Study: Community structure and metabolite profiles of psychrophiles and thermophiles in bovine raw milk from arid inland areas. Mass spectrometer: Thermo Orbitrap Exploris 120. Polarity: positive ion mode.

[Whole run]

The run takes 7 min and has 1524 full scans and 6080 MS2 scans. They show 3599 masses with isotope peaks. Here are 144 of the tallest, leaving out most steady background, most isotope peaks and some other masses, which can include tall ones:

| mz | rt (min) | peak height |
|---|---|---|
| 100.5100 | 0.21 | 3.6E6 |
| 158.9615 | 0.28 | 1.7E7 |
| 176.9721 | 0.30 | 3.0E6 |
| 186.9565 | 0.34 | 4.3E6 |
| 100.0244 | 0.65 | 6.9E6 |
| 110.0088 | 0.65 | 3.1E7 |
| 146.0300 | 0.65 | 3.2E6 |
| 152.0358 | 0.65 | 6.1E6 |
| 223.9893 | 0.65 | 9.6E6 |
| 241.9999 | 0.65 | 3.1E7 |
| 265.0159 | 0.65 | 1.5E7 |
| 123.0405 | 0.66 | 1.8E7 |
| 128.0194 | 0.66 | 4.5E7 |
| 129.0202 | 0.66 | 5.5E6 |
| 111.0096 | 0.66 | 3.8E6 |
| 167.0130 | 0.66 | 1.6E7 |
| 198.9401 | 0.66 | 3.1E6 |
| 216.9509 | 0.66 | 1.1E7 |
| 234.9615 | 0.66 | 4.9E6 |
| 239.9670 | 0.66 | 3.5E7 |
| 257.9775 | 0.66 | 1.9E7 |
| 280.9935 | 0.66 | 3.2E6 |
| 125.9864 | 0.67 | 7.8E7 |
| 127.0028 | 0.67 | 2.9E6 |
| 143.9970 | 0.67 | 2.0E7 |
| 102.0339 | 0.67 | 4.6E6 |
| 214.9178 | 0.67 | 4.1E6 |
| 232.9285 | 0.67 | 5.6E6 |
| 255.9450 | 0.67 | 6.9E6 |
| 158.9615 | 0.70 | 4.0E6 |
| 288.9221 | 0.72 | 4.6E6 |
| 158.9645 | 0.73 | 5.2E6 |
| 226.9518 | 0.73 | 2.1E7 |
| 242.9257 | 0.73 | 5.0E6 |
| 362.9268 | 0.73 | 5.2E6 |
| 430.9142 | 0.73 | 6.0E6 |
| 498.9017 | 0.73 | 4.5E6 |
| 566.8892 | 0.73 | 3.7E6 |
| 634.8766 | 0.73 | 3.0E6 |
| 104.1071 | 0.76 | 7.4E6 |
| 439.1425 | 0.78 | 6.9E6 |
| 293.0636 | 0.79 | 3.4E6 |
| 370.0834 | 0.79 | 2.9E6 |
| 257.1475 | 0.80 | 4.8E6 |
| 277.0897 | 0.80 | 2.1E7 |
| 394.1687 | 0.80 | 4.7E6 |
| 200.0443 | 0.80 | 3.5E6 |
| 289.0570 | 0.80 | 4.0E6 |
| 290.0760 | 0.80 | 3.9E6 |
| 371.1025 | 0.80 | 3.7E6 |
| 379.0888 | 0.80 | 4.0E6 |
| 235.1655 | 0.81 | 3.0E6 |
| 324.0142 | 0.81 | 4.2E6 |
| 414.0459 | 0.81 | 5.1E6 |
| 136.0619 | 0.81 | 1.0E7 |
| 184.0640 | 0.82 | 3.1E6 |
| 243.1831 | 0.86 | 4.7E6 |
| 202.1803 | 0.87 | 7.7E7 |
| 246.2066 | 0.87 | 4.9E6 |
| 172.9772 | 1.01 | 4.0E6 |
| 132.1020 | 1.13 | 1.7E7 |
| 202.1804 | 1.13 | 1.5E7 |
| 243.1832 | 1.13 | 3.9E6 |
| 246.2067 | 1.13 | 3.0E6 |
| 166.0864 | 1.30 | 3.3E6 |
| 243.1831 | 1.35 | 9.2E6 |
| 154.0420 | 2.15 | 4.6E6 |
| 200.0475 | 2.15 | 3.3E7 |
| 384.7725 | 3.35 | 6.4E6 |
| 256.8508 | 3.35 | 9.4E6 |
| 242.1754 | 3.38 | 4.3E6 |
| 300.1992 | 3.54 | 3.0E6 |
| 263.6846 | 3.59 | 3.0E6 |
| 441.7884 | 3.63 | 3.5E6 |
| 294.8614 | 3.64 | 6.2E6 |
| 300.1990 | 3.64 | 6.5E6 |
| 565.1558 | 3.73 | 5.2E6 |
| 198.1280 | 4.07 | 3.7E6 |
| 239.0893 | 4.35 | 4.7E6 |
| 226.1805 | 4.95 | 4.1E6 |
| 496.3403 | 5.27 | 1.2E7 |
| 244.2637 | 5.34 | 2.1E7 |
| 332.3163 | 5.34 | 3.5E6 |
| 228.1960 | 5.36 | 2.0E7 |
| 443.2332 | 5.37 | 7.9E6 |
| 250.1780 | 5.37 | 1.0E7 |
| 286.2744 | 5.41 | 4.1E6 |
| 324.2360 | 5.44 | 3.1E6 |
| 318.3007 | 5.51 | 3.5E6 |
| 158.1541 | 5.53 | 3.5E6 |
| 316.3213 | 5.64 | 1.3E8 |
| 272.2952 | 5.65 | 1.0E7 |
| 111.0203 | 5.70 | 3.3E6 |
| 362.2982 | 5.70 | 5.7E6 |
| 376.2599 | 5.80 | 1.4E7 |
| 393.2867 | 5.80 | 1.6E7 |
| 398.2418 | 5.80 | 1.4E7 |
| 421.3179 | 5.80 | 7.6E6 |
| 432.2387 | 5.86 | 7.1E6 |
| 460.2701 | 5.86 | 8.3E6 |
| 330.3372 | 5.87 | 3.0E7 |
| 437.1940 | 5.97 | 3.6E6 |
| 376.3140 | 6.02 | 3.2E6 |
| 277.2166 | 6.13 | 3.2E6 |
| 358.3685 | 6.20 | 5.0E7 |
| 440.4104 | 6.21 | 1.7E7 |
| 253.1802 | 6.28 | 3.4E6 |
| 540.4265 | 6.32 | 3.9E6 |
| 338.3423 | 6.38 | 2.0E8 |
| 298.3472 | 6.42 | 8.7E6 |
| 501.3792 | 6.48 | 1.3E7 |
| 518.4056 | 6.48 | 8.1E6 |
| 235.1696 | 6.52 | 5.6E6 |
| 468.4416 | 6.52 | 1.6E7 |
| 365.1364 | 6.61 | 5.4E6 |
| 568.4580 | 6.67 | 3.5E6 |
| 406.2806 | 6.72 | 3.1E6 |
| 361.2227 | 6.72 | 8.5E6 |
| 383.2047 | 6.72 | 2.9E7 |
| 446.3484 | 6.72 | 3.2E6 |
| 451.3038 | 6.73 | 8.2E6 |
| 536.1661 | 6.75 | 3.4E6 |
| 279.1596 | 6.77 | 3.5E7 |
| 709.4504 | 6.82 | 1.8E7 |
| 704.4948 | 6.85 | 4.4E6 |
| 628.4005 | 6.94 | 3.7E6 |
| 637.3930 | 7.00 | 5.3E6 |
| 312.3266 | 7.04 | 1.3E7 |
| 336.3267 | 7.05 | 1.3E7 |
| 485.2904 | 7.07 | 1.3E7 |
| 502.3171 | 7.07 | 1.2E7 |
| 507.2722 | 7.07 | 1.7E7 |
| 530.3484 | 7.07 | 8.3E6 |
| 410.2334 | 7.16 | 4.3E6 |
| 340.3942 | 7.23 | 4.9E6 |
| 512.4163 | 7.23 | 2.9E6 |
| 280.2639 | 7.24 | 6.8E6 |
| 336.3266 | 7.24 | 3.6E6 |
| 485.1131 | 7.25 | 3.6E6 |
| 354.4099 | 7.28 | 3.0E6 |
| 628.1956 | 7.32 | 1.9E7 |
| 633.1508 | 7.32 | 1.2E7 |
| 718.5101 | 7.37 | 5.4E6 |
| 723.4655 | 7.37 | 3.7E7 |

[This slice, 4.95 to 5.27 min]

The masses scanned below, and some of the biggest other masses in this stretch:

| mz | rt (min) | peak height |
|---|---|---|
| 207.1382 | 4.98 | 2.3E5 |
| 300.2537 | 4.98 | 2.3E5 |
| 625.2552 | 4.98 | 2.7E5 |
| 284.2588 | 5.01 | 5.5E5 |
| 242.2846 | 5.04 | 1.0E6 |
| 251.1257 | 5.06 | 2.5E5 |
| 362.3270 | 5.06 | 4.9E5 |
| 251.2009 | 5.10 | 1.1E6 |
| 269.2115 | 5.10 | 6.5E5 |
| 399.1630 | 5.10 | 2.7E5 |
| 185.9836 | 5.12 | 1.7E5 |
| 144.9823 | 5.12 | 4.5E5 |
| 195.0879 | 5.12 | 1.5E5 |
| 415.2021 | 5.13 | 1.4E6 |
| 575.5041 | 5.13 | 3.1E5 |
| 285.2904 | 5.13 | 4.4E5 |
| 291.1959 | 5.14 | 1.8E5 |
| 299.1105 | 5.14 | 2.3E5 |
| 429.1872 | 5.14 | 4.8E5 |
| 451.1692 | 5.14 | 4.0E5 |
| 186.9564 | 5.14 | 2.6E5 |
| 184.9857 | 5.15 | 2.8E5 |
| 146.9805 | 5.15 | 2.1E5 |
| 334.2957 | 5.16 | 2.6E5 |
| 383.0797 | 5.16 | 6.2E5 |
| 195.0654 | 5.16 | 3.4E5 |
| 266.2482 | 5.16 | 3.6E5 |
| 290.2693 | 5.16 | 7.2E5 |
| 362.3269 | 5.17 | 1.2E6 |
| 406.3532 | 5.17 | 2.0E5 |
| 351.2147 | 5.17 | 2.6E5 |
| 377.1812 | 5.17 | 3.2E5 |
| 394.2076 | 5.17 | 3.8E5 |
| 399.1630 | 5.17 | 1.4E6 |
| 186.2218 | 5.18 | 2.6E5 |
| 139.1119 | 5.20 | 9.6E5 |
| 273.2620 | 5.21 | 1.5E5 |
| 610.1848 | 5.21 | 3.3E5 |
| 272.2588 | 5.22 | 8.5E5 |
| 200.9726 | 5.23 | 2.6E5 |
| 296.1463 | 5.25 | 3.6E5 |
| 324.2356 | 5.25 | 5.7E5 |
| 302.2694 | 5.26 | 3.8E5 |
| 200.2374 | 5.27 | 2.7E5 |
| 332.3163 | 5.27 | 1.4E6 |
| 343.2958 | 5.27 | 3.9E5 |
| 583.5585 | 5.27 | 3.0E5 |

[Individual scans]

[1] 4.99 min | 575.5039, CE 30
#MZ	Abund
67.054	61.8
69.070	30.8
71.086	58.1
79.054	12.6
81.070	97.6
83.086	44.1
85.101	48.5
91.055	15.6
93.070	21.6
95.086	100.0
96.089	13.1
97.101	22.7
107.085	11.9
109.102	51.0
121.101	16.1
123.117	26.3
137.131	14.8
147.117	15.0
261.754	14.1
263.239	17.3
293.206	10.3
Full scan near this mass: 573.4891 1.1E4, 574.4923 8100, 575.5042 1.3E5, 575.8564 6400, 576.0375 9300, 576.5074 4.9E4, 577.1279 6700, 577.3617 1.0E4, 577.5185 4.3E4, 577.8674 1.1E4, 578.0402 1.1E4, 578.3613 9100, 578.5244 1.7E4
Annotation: Ion C37H67O4+, likely [M+H-H2O]+ of C37H68O5; structure open. Confidence 0.92. Class: Glycerolipids.
Assigned peaks:
  67.054 C5H7+
  69.070 C5H9+
  71.086 C5H11+
  79.054 C6H7+
  81.070 C6H9+
  83.086 C6H11+
  85.101 C6H13+
  91.055 C7H7+
  93.070 C7H9+
  95.086 C7H11+
  97.101 C7H13+
  107.085 C8H11+
  109.102 C8H13+
  121.101 C9H13+
  123.117 C9H15+
  147.117 C11H15+

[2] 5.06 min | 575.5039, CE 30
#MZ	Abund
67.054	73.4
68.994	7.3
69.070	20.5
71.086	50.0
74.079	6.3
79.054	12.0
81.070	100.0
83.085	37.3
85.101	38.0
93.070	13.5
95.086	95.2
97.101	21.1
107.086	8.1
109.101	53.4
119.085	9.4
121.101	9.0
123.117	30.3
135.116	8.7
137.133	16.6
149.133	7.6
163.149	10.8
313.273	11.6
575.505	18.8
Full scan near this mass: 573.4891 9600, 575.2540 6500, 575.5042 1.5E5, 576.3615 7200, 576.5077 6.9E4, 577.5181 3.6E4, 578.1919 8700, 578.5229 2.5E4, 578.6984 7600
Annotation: The ion is C37H67O4+. Confidence 1.00. Class: Glycerolipids.
Assigned peaks:
  67.054 C5H7+
  69.070 C5H9+
  71.086 C5H11+
  79.054 C6H7+
  81.070 C6H9+
  83.085 C6H11+
  85.101 C6H13+
  93.070 C7H9+
  95.086 C7H11+
  97.101 C7H13+
  107.086 C8H11+
  109.101 C8H13+
  119.085 C9H11+
  121.101 C9H13+
  123.117 C9H15+
  135.116 C10H15+
  137.133 C10H17+
  149.133 C11H17+
  163.149 C12H19+
  313.273 C19H37O3+
  575.505 C37H67O4+ precursor

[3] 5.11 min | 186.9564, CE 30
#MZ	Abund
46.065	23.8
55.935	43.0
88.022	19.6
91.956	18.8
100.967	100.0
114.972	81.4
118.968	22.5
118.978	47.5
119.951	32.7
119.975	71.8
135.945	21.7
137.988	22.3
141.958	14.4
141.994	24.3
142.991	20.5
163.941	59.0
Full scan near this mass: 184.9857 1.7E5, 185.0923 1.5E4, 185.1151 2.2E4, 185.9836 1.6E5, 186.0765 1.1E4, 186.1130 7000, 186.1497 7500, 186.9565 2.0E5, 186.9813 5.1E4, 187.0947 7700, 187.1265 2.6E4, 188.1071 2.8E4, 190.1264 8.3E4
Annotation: Likely inorganic or metal-containing ion. Confidence 0.80.

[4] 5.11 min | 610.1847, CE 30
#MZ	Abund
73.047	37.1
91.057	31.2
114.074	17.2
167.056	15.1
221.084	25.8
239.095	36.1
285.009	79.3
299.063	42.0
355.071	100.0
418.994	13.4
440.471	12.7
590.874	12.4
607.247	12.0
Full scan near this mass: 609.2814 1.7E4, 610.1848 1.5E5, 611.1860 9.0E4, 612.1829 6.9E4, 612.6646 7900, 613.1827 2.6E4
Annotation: Likely siloxane background ion. Confidence 0.95.

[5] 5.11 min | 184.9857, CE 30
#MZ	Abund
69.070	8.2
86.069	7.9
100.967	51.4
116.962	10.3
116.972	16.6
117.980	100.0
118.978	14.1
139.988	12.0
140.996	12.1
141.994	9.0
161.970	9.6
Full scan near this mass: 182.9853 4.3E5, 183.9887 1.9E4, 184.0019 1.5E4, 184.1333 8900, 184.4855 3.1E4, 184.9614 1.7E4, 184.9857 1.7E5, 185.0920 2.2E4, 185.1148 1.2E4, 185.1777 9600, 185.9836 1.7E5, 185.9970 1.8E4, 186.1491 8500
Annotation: Likely inorganic or metal-containing ion. Confidence 0.80.

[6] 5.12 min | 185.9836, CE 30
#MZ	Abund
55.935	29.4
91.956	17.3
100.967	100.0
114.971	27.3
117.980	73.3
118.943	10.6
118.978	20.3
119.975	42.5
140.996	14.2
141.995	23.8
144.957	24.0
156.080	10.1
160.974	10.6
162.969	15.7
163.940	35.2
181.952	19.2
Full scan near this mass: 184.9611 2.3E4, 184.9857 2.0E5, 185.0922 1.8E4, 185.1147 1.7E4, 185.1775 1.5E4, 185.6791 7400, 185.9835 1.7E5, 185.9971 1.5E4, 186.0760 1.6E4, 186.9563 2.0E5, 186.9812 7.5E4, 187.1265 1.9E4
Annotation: Likely inorganic or metal-containing ion. Confidence 0.80.

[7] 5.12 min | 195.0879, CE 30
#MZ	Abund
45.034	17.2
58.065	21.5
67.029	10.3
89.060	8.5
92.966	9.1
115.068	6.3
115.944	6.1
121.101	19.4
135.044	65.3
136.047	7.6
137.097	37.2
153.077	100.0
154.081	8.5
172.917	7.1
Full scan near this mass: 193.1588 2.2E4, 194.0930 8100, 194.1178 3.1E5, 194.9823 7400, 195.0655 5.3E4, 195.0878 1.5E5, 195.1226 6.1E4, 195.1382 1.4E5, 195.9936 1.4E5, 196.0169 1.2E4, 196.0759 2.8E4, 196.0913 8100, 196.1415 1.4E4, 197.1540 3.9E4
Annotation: The ion is C8H11N4O2+. Confidence 0.93.
Assigned peaks:
  45.034 C2H5O+
  58.065 C3H8N+
  67.029 C3H3N2+
  153.077 C6H9N4O+ (loss of C2H2O)

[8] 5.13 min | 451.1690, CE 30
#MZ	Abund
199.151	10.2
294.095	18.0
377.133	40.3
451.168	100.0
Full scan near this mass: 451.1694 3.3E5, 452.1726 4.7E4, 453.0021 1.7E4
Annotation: Ion formula probably C25H27N2O4S+. Confidence 0.54.
Assigned peaks:
  294.095 C18H16NOS+
  377.133 C22H21N2O2S+ (loss of C3H6O2)
  451.168 C25H27N2O4S+ precursor

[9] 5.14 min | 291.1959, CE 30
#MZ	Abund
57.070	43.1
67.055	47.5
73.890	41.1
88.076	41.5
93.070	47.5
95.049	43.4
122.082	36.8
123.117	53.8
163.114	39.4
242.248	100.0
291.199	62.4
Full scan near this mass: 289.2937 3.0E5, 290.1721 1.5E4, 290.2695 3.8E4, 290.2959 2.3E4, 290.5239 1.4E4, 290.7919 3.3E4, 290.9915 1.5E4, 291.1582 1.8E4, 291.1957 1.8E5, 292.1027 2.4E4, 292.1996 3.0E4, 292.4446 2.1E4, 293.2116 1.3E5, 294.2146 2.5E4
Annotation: Ion formula probably C18H27O3+.

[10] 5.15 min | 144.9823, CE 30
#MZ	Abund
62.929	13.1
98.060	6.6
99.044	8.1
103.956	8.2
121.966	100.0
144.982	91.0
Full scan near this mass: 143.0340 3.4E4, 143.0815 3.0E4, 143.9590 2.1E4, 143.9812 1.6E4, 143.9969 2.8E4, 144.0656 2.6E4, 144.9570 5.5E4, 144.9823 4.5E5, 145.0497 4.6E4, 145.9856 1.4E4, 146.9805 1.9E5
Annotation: Likely inorganic or metal-containing ion. Confidence 0.80.

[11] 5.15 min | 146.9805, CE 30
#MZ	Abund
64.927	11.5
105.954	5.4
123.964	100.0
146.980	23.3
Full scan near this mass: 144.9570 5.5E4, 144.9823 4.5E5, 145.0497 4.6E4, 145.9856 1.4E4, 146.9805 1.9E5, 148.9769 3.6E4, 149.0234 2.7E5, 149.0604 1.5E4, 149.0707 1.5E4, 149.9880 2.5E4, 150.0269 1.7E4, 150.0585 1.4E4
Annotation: Probably not a sample metabolite as such: magnesium adduct ion, MgC2H4N2O2Cl+. Confidence 0.69.

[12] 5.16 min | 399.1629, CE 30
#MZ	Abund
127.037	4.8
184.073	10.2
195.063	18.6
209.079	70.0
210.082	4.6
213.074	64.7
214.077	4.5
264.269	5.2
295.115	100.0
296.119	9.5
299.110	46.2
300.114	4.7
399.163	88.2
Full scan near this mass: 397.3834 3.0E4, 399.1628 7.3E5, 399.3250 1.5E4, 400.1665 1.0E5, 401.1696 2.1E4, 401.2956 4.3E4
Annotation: Ion C17H28NaO9+, likely [M+Na]+ of C17H28O9; structure open. Confidence 0.99. Class: Carboxylic acids and derivatives.
Assigned peaks:
  127.037 C4H8NaO3+
  195.063 C8H12NaO4+
  209.079 C9H14NaO4+
  213.074 C8H14NaO5+
  295.115 C13H20NaO6+
  299.110 C12H20NaO7+
  399.163 C17H28NaO9+ precursor
Structure candidates for C17H28O9 [M+Na]+, most likely first:
  COC(=O)CC(C)OC(=O)CC(C)OC(=O)CC(C)OC(=O)CC(C)O (in silico), p=20%
  not listed, p=80%

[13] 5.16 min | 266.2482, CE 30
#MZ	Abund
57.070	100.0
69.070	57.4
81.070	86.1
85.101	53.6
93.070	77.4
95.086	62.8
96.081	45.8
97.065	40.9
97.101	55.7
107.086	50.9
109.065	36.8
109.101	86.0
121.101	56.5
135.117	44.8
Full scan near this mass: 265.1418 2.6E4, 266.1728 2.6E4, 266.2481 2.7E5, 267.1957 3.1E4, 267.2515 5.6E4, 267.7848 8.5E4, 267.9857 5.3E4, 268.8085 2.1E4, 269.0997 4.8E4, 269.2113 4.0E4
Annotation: The ion is C17H32NO+. Confidence 0.95.
Assigned peaks:
  57.070 C4H9+
  69.070 C5H9+
  81.070 C6H9+
  85.101 C6H13+
  93.070 C7H9+
  95.086 C7H11+
  96.081 C6H10N+
  97.065 C6H9O+
  97.101 C7H13+
  107.086 C8H11+
  109.065 C7H9O+
  109.101 C8H13+
  121.101 C9H13+
  135.117 C10H15+

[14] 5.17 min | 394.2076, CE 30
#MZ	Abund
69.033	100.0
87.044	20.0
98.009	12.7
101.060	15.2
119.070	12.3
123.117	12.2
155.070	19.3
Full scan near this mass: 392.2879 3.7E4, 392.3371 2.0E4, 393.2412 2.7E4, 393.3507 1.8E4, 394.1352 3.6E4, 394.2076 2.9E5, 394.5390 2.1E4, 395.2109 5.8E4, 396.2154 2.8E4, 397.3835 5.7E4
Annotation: Comes out with scan 12, and the two masses fit one molecule, C17H28O9, as [M+Na]+ there and [M+NH4]+ here. The ion is then C17H32NO9+.
Assigned peaks:
  69.033 C4H5O+
  87.044 C4H7O2+
  101.060 C5H9O2+
  119.070 C5H11O3+
  123.117 C9H15+
  155.070 C8H11O3+
Structure candidates for C17H28O9 [M+NH4]+, most likely first:
  COC(=O)CC(C)OC(=O)CC(C)OC(=O)CC(C)OC(=O)CC(C)O (in silico), p=18%
  not listed, p=82%

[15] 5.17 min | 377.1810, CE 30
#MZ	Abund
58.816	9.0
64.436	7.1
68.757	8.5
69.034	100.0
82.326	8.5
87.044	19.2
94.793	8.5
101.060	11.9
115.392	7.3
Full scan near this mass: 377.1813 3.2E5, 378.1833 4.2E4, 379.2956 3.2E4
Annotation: Comes out with scan 12, and together they fit one molecule, C17H28O9, as [M+Na]+ there and [M+H]+ here. So this ion is probably C17H29O9+.
Assigned peaks:
  69.034 C4H5O+
  87.044 C4H7O2+
  101.060 C5H9O2+
Structure candidates for C17H28O9 [M+H]+, most likely first:
  COC(=O)CC(C)OC(=O)CC(C)OC(=O)CC(C)OC(=O)CC(C)O (in silico), p=15%
  COC(C)CC(=O)OC(C)CC(=O)OC(C)CC(=O)OC(C)CC(=O)O (in silico), p=3%
  not listed, p=82%

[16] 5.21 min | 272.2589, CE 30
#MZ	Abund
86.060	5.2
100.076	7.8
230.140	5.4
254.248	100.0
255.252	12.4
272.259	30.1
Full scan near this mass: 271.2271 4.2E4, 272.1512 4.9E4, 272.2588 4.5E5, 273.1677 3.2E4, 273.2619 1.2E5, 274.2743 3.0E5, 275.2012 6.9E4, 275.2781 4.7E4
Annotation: Ion C16H34NO2+, likely [M+H]+ of C16H33NO2; structure open. Confidence 0.81.
Assigned peaks:
  86.060 C4H8NO+
  100.076 C5H10NO+
  254.248 C16H32NO+ (loss of H2O)
  272.259 C16H34NO2+ precursor
Structure candidates for C16H33NO2 [M+H]+, most likely first:
  CCCCCCCCCCCCN1CCOC(O)C1 (in silico), p=11%
  not listed, p=89%

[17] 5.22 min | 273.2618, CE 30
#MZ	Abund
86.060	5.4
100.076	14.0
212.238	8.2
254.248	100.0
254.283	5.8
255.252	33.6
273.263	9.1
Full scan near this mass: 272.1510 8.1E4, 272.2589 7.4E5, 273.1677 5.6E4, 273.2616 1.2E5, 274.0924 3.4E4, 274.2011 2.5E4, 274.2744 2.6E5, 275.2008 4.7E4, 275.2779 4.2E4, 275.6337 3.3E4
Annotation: Ion formula probably C16H34NO2+. The selected precursor is its M+1 isotope peak. Confidence 0.75.

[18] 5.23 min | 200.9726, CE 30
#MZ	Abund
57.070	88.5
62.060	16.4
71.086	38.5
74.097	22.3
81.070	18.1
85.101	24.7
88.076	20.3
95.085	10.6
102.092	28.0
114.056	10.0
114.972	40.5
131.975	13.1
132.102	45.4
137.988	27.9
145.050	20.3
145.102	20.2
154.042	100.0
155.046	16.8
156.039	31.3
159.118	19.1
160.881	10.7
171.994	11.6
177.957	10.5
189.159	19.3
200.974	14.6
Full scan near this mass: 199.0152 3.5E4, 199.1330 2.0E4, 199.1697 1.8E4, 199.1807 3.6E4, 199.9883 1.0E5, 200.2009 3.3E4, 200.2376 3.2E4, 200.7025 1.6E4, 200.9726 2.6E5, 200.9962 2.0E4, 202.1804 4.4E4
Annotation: Neutral losses: C3H2O3 to 114.972.

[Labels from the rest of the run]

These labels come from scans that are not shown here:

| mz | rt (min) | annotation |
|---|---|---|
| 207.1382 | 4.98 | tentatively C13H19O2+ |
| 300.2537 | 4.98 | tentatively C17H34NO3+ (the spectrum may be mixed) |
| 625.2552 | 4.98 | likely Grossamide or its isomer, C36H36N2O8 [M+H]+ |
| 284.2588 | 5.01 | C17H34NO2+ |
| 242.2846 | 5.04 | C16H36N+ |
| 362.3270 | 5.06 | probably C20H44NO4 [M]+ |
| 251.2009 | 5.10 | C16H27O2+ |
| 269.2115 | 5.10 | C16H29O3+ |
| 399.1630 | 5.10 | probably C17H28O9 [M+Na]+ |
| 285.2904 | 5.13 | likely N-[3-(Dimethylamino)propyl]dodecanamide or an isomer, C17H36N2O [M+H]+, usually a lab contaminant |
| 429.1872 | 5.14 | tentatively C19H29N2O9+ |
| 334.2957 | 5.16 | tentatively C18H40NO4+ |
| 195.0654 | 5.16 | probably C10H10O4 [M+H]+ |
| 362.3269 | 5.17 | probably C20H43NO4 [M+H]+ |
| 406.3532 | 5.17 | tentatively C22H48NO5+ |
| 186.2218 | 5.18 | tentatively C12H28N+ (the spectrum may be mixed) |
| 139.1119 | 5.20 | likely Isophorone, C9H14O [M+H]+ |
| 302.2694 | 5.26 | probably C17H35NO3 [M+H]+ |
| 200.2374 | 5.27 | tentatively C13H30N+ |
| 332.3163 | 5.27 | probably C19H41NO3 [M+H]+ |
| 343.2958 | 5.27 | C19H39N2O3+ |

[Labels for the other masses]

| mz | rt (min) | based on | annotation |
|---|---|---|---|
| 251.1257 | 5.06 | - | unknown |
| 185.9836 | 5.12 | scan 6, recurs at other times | probably an inorganic or metal-containing ion (perhaps background, or a peak's tail) |
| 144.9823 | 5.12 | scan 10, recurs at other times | probably an inorganic or metal-containing ion (perhaps background, or a peak's tail) |
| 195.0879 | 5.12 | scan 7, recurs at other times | C8H11N4O2+ (perhaps background, or a peak's tail) |
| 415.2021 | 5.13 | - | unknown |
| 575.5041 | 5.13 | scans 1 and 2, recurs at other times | probably C37H68O5 [M+H-H2O]+ (perhaps background, or a peak's tail) |
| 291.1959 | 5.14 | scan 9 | tentatively C18H27O3+ |
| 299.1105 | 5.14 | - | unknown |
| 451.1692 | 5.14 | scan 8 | tentatively C25H27N2O4S+ |
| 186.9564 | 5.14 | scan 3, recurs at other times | probably an inorganic or metal-containing ion (perhaps background, or a peak's tail) |
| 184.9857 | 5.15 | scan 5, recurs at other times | probably an inorganic or metal-containing ion (perhaps background, or a peak's tail) |
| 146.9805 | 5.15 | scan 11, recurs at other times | probably a magnesium adduct ion (perhaps background, or a peak's tail) |
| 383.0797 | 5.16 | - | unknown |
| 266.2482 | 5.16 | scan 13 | C17H32NO+ |
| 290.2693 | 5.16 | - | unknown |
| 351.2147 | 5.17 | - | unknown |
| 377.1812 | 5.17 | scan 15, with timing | probably [M+H]+ of the molecule that gives 399.1630 (C17H28O9) |
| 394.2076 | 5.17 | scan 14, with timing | probably [M+NH4]+ of the molecule that gives 399.1630 (C17H28O9) |
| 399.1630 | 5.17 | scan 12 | probably C17H28O9 [M+Na]+ |
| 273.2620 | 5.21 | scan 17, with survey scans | probably an isotope peak of 272.2588 |
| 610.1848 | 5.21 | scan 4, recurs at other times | probably a siloxane background ion (perhaps background, or a peak's tail) |
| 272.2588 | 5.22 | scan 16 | probably C16H33NO2 [M+H]+ |
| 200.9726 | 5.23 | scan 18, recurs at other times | unknown (perhaps background, or a peak's tail) |
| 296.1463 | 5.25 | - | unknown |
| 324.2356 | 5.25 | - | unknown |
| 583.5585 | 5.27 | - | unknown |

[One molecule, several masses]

- At 5.17 min, 3 masses probably come from one molecule, C17H28O9: 399.1630 [M+Na]+, 377.1812 [M+H]+ and 394.2076 [M+NH4]+.